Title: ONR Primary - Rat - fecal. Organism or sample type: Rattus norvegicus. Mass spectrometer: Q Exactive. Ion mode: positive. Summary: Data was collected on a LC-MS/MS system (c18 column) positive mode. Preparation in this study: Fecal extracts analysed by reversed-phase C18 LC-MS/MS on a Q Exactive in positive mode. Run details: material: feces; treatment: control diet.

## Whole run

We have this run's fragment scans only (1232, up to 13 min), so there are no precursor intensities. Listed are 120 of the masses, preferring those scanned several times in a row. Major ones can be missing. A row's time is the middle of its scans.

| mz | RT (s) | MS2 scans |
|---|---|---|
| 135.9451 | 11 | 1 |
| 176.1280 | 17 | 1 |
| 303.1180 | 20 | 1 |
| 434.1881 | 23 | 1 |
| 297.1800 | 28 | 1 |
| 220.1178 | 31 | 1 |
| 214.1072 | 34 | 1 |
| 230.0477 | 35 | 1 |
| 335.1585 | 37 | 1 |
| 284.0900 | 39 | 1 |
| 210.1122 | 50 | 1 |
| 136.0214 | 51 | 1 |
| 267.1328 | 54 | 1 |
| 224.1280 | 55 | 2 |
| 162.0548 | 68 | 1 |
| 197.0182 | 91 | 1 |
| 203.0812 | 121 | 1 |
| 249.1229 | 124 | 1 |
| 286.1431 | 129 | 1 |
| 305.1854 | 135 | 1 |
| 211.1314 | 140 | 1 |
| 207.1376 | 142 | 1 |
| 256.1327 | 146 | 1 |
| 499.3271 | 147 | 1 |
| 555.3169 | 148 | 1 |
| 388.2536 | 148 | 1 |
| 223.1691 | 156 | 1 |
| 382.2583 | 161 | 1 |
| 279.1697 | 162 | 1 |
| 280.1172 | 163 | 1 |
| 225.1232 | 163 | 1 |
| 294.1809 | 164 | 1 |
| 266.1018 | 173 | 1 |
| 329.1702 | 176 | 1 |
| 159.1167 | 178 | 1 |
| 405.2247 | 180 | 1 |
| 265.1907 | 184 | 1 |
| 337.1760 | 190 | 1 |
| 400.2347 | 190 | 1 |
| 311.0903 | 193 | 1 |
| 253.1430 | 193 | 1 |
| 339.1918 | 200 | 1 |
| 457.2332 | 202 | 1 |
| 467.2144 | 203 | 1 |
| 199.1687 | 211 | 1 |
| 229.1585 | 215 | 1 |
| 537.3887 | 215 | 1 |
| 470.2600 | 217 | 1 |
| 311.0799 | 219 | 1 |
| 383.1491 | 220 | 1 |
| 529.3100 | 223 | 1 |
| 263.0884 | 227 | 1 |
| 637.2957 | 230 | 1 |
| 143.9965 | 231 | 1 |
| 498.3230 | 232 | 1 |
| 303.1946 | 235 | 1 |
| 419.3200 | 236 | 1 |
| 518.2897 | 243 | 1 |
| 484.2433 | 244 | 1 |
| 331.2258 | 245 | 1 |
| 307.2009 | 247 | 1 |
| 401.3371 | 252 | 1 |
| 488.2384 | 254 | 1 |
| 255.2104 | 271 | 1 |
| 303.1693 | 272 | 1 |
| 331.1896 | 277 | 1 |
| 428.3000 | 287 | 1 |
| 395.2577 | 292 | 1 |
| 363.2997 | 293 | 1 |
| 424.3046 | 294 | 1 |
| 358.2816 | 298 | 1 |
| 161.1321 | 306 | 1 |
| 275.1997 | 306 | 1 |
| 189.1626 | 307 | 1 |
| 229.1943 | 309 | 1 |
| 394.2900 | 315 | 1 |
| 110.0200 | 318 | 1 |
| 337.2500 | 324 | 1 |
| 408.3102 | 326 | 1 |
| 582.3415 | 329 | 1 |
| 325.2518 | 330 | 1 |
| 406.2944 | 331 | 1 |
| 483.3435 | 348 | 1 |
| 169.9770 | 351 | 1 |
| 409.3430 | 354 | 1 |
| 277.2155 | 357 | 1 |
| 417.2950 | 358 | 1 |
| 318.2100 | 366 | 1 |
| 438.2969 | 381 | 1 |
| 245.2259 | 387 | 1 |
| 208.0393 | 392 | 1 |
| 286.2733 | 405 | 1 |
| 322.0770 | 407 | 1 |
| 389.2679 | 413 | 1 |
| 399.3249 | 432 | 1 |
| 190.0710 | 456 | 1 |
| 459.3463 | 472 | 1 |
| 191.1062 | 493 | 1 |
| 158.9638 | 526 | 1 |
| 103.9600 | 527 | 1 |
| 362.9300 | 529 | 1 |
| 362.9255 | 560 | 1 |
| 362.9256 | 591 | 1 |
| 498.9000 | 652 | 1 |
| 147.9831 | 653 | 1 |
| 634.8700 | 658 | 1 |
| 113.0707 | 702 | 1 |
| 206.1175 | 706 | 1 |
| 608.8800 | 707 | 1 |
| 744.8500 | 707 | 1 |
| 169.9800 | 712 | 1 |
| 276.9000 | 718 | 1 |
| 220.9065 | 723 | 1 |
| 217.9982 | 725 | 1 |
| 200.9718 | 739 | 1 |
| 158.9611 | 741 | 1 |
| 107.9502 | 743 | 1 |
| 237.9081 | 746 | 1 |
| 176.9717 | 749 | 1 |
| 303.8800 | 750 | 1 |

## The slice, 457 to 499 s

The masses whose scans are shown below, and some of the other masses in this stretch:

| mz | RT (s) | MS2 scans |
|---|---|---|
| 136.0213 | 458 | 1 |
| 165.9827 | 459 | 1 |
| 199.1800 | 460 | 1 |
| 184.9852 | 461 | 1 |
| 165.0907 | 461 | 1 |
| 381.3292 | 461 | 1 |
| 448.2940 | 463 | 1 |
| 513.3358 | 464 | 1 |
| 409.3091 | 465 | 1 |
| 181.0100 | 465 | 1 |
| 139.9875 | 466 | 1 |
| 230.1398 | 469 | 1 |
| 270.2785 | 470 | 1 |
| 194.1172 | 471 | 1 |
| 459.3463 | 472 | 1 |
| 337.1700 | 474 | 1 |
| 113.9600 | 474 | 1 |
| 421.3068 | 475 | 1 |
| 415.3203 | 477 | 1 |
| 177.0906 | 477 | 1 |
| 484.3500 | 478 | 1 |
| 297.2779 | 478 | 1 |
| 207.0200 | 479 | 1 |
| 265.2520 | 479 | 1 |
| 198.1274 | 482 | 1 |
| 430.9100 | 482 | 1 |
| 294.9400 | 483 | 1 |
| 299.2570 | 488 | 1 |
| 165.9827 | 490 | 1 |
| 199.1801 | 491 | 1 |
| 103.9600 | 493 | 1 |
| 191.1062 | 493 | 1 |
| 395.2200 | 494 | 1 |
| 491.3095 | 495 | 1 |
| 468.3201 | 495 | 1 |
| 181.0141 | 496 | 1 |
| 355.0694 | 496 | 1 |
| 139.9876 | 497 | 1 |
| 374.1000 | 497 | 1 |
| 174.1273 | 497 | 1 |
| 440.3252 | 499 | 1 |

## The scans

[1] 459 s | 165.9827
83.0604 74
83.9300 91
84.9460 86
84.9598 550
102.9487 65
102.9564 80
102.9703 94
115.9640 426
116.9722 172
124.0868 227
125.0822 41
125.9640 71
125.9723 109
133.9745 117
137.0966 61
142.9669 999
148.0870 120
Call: Reads as inorganic or metal-containing ion. Confidence 0.80.

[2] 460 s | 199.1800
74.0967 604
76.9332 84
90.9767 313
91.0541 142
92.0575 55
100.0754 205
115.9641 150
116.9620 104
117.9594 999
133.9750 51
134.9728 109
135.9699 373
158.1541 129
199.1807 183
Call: Ion C11H23N2O+, likely [M+H]+ of C11H22N2O; structure open. Some main peaks are unassigned, so the spectrum may be mixed.

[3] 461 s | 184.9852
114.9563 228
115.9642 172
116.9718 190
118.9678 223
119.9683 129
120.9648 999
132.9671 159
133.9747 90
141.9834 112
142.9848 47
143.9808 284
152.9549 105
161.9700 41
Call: Reads as inorganic or metal-containing ion. Confidence 0.80.

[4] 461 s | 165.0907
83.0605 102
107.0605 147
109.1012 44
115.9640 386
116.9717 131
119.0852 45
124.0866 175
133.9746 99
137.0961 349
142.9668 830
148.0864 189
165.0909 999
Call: Ion C10H13O2+, likely [M+H]+ of C10H12O2; structure open. Some main peaks are unassigned, so the spectrum may be mixed.

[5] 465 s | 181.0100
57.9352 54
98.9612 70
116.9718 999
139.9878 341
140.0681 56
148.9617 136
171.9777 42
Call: Reads as inorganic or metal-containing ion. Confidence 0.80.

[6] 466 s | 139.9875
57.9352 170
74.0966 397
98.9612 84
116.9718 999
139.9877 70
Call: Reads as inorganic or metal-containing ion. Confidence 0.80.

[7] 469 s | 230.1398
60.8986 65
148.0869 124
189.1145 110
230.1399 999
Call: Best ion formula, uncertain: C12H16N5+. A better scan would help confirm this.

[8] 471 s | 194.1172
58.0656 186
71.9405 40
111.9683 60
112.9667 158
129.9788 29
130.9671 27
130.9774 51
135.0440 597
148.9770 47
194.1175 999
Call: Ion C11H16NO2+, likely [M]+ of C11H16NO2; structure open. Confidence 0.74.
Structure candidates for C11H16NO2 [M]+, most likely first:
- (4-carboxyphenyl)methyl-trimethylazanium, C[N+](C)(C)Cc1ccc(C(=O)O)cc1 53%
- other 47%
Annotated peaks:
- 58.0656 = C3H8N+
- 135.0440 = C8H7O2+ (C3H9N lost)
- 194.1175 = C11H16NO2+ precursor

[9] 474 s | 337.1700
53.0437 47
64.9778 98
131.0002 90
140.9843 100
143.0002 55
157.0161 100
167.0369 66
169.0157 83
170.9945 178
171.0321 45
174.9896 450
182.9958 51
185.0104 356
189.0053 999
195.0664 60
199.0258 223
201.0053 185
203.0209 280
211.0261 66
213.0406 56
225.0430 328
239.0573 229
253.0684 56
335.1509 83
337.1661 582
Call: Probably not a sample metabolite as such: nickel adduct ion, NiC15H35O2S+. Confidence 0.66.

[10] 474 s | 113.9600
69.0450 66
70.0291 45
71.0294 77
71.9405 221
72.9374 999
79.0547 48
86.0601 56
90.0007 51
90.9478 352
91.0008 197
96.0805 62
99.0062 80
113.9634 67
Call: Reads as inorganic or metal-containing ion. A better scan would help confirm this. Confidence 0.78.

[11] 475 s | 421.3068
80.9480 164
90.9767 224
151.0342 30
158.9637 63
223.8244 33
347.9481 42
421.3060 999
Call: Ion formula C27H42NaO2+; adduct and structure open. This ion alone may not settle the call.

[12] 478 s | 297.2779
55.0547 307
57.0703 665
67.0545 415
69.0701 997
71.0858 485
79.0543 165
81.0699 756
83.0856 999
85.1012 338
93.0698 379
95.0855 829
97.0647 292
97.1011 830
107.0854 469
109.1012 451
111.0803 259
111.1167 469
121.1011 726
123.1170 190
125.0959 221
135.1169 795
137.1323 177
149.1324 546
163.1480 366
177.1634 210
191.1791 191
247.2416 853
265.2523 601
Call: Tentatively the lipid FA 18:1 methyl ester (C19H36O2, [M+H]+). Confidence 0.65.
Annotated peaks:
- 55.0547 = C4H7+
- 57.0703 = C4H9+
- 67.0545 = C5H7+
- 69.0701 = C5H9+
- 71.0858 = C5H11+
- 79.0543 = C6H7+
- 81.0699 = C6H9+
- 83.0856 = C6H11+
- 85.1012 = C6H13+
- 93.0698 = C7H9+
- 95.0855 = C7H11+
- 97.0647 = C6H9O+
- 97.1011 = C7H13+
- 107.0854 = C8H11+
- 109.1012 = C8H13+
- 111.0803 = C7H11O+
- 111.1167 = C8H15+
- 121.1011 = C9H13+
- 123.1170 = C9H15+
- 125.0959 = C8H13O+
- 135.1169 = C10H15+
- 137.1323 = C10H17+
- 149.1324 = C11H17+
- 163.1480 = C12H19+
- 247.2416 = C18H31+
- 265.2523 = C18H33O+ (CH4O lost)

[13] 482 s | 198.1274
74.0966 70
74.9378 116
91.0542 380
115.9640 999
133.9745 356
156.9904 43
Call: Ion formula C14H16N+; adduct and structure open. Some main peaks are unassigned, so the spectrum may be mixed.

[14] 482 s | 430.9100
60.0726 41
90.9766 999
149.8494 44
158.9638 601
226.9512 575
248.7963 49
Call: Reads as salt cluster ion. Confidence 0.80.

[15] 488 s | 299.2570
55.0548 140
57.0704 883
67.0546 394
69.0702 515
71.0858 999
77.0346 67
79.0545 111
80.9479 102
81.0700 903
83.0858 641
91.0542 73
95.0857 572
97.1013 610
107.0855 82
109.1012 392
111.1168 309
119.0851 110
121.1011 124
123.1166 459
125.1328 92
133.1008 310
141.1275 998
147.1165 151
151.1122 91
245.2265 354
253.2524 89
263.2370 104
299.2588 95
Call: Ion C18H35O3+, likely [M+H]+ of C18H34O3; structure open. Confidence 0.81. Class: Fatty Acyls.
Annotated peaks:
- 55.0548 = C4H7+
- 57.0704 = C4H9+
- 67.0546 = C5H7+
- 69.0702 = C5H9+
- 71.0858 = C5H11+
- 79.0545 = C6H7+
- 81.0700 = C6H9+
- 83.0858 = C6H11+
- 91.0542 = C7H7+
- 95.0857 = C7H11+
- 97.1013 = C7H13+
- 107.0855 = C8H11+
- 109.1012 = C8H13+
- 111.1168 = C8H15+
- 119.0851 = C9H11+
- 121.1011 = C9H13+
- 123.1166 = C9H15+
- 125.1328 = C9H17+
- 133.1008 = C10H13+
- 141.1275 = C9H17O+
- 147.1165 = C11H15+
- 151.1122 = C10H15O+
- 245.2265 = C18H29+ (3 H2O lost)
- 253.2524 = C17H33O+ (CH2O2 lost)
- 263.2370 = C18H31O+ (2 H2O lost)
- 299.2588 = C18H35O3+ precursor

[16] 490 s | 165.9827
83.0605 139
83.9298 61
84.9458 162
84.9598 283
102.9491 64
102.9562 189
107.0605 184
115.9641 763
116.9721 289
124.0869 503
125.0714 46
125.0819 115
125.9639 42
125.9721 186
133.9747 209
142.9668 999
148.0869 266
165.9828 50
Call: Reads as inorganic or metal-containing ion. Confidence 0.80.

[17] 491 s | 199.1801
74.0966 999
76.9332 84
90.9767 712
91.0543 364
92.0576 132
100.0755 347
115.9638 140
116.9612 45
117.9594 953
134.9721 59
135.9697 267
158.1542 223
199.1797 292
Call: Best ion formula, uncertain: C11H23N2O+.

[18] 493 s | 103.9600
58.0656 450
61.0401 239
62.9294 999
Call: Reads as inorganic or metal-containing ion. A better scan would help confirm this. Confidence 0.78.

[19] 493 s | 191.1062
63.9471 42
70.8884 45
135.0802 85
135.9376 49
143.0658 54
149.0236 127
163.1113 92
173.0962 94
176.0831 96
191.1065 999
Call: Ion formula C12H15O2+; adduct and structure open. A better scan would help confirm this. Confidence 0.98.
Structure candidates for C12H14O2 [M+H]+, most likely first:
- Precocene I, COc1ccc2c(c1)OC(C)(C)C=C2 37%
- 8-methoxy-6-methyl-3,4-dihydro-2H-naphthalen-1-one, COc1cc(C)cc2c1C(=O)CCC2 10%
- 2,2,3,5-tetramethyl-1-benzofuran-4-one, CC1=CC=C2OC(C)(C)C(C)=C2C1=O 4%
- other 49%
Annotated peaks:
- 135.0802 = C9H11O+ (C3H4O lost)
- 163.1113 = C11H15O+ (CO lost)
- 173.0962 = C12H13O+ (H2O lost)
- 176.0831 = C11H12O2+•
- 191.1065 = C12H15O2+ precursor

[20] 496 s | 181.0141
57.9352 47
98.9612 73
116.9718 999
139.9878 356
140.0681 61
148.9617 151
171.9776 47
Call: Reads as inorganic or metal-containing ion. Confidence 0.80.

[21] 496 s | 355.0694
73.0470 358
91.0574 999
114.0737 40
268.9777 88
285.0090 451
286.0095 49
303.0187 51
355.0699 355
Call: Reads as siloxane background ion. Confidence 0.95.

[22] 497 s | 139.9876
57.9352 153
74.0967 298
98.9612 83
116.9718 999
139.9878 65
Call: Reads as inorganic or metal-containing ion. A better scan would help confirm this. Confidence 0.78.

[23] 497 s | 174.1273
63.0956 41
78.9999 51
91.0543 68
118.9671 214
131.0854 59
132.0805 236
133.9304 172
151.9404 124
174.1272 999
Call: Ion C12H16N+, likely [M+H]+ of C12H15N; structure open.

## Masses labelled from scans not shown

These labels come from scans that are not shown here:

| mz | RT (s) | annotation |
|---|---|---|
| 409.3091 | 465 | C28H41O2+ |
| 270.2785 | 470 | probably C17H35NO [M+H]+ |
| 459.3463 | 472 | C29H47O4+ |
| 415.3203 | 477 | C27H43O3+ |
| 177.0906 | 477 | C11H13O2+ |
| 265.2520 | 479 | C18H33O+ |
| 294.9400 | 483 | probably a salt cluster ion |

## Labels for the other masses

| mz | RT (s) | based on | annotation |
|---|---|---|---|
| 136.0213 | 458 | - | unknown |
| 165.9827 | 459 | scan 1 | probably an inorganic or metal-containing ion |
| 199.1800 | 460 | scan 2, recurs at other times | probably C11H22N2O [M+H]+ (the spectrum may be mixed) (perhaps background, or a peak's tail) |
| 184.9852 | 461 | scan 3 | probably an inorganic or metal-containing ion |
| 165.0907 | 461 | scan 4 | probably C10H12O2 [M+H]+ (the spectrum may be mixed) |
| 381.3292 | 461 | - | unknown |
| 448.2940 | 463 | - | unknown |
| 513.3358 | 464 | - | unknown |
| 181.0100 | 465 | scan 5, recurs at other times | probably an inorganic or metal-containing ion (perhaps background, or a peak's tail) |
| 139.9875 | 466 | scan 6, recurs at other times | probably an inorganic or metal-containing ion (perhaps background, or a peak's tail) |
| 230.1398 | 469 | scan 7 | tentatively C12H16N5+ |
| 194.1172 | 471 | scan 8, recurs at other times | probably C11H16NO2 [M]+ (perhaps background, or a peak's tail) |
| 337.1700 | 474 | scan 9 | probably a nickel adduct ion |
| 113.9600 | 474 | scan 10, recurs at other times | probably an inorganic or metal-containing ion (perhaps background, or a peak's tail) |
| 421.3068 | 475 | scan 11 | probably C27H42NaO2+ |
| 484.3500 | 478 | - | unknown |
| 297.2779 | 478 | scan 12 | tentatively FA 18:1 methyl ester, C19H36O2 [M+H]+ |
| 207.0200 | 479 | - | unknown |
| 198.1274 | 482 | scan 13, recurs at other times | probably C14H16N+ (the spectrum may be mixed) (perhaps background, or a peak's tail) |
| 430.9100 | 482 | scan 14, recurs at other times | probably a salt cluster ion (perhaps background, or a peak's tail) |
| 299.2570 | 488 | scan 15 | probably C18H34O3 [M+H]+ |
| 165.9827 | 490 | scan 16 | probably an inorganic or metal-containing ion |
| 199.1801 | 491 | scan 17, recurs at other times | tentatively C11H23N2O+ (perhaps background, or a peak's tail) |
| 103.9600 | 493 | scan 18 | probably an inorganic or metal-containing ion |
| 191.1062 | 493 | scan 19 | probably C12H15O2+ |
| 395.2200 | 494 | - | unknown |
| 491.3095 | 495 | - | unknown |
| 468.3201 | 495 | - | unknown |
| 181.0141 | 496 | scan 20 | probably an inorganic or metal-containing ion |
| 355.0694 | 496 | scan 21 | probably a siloxane background ion |
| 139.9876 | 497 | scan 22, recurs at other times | probably an inorganic or metal-containing ion (perhaps background, or a peak's tail) |
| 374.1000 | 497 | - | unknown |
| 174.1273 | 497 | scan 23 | probably C12H15N [M+H]+ |
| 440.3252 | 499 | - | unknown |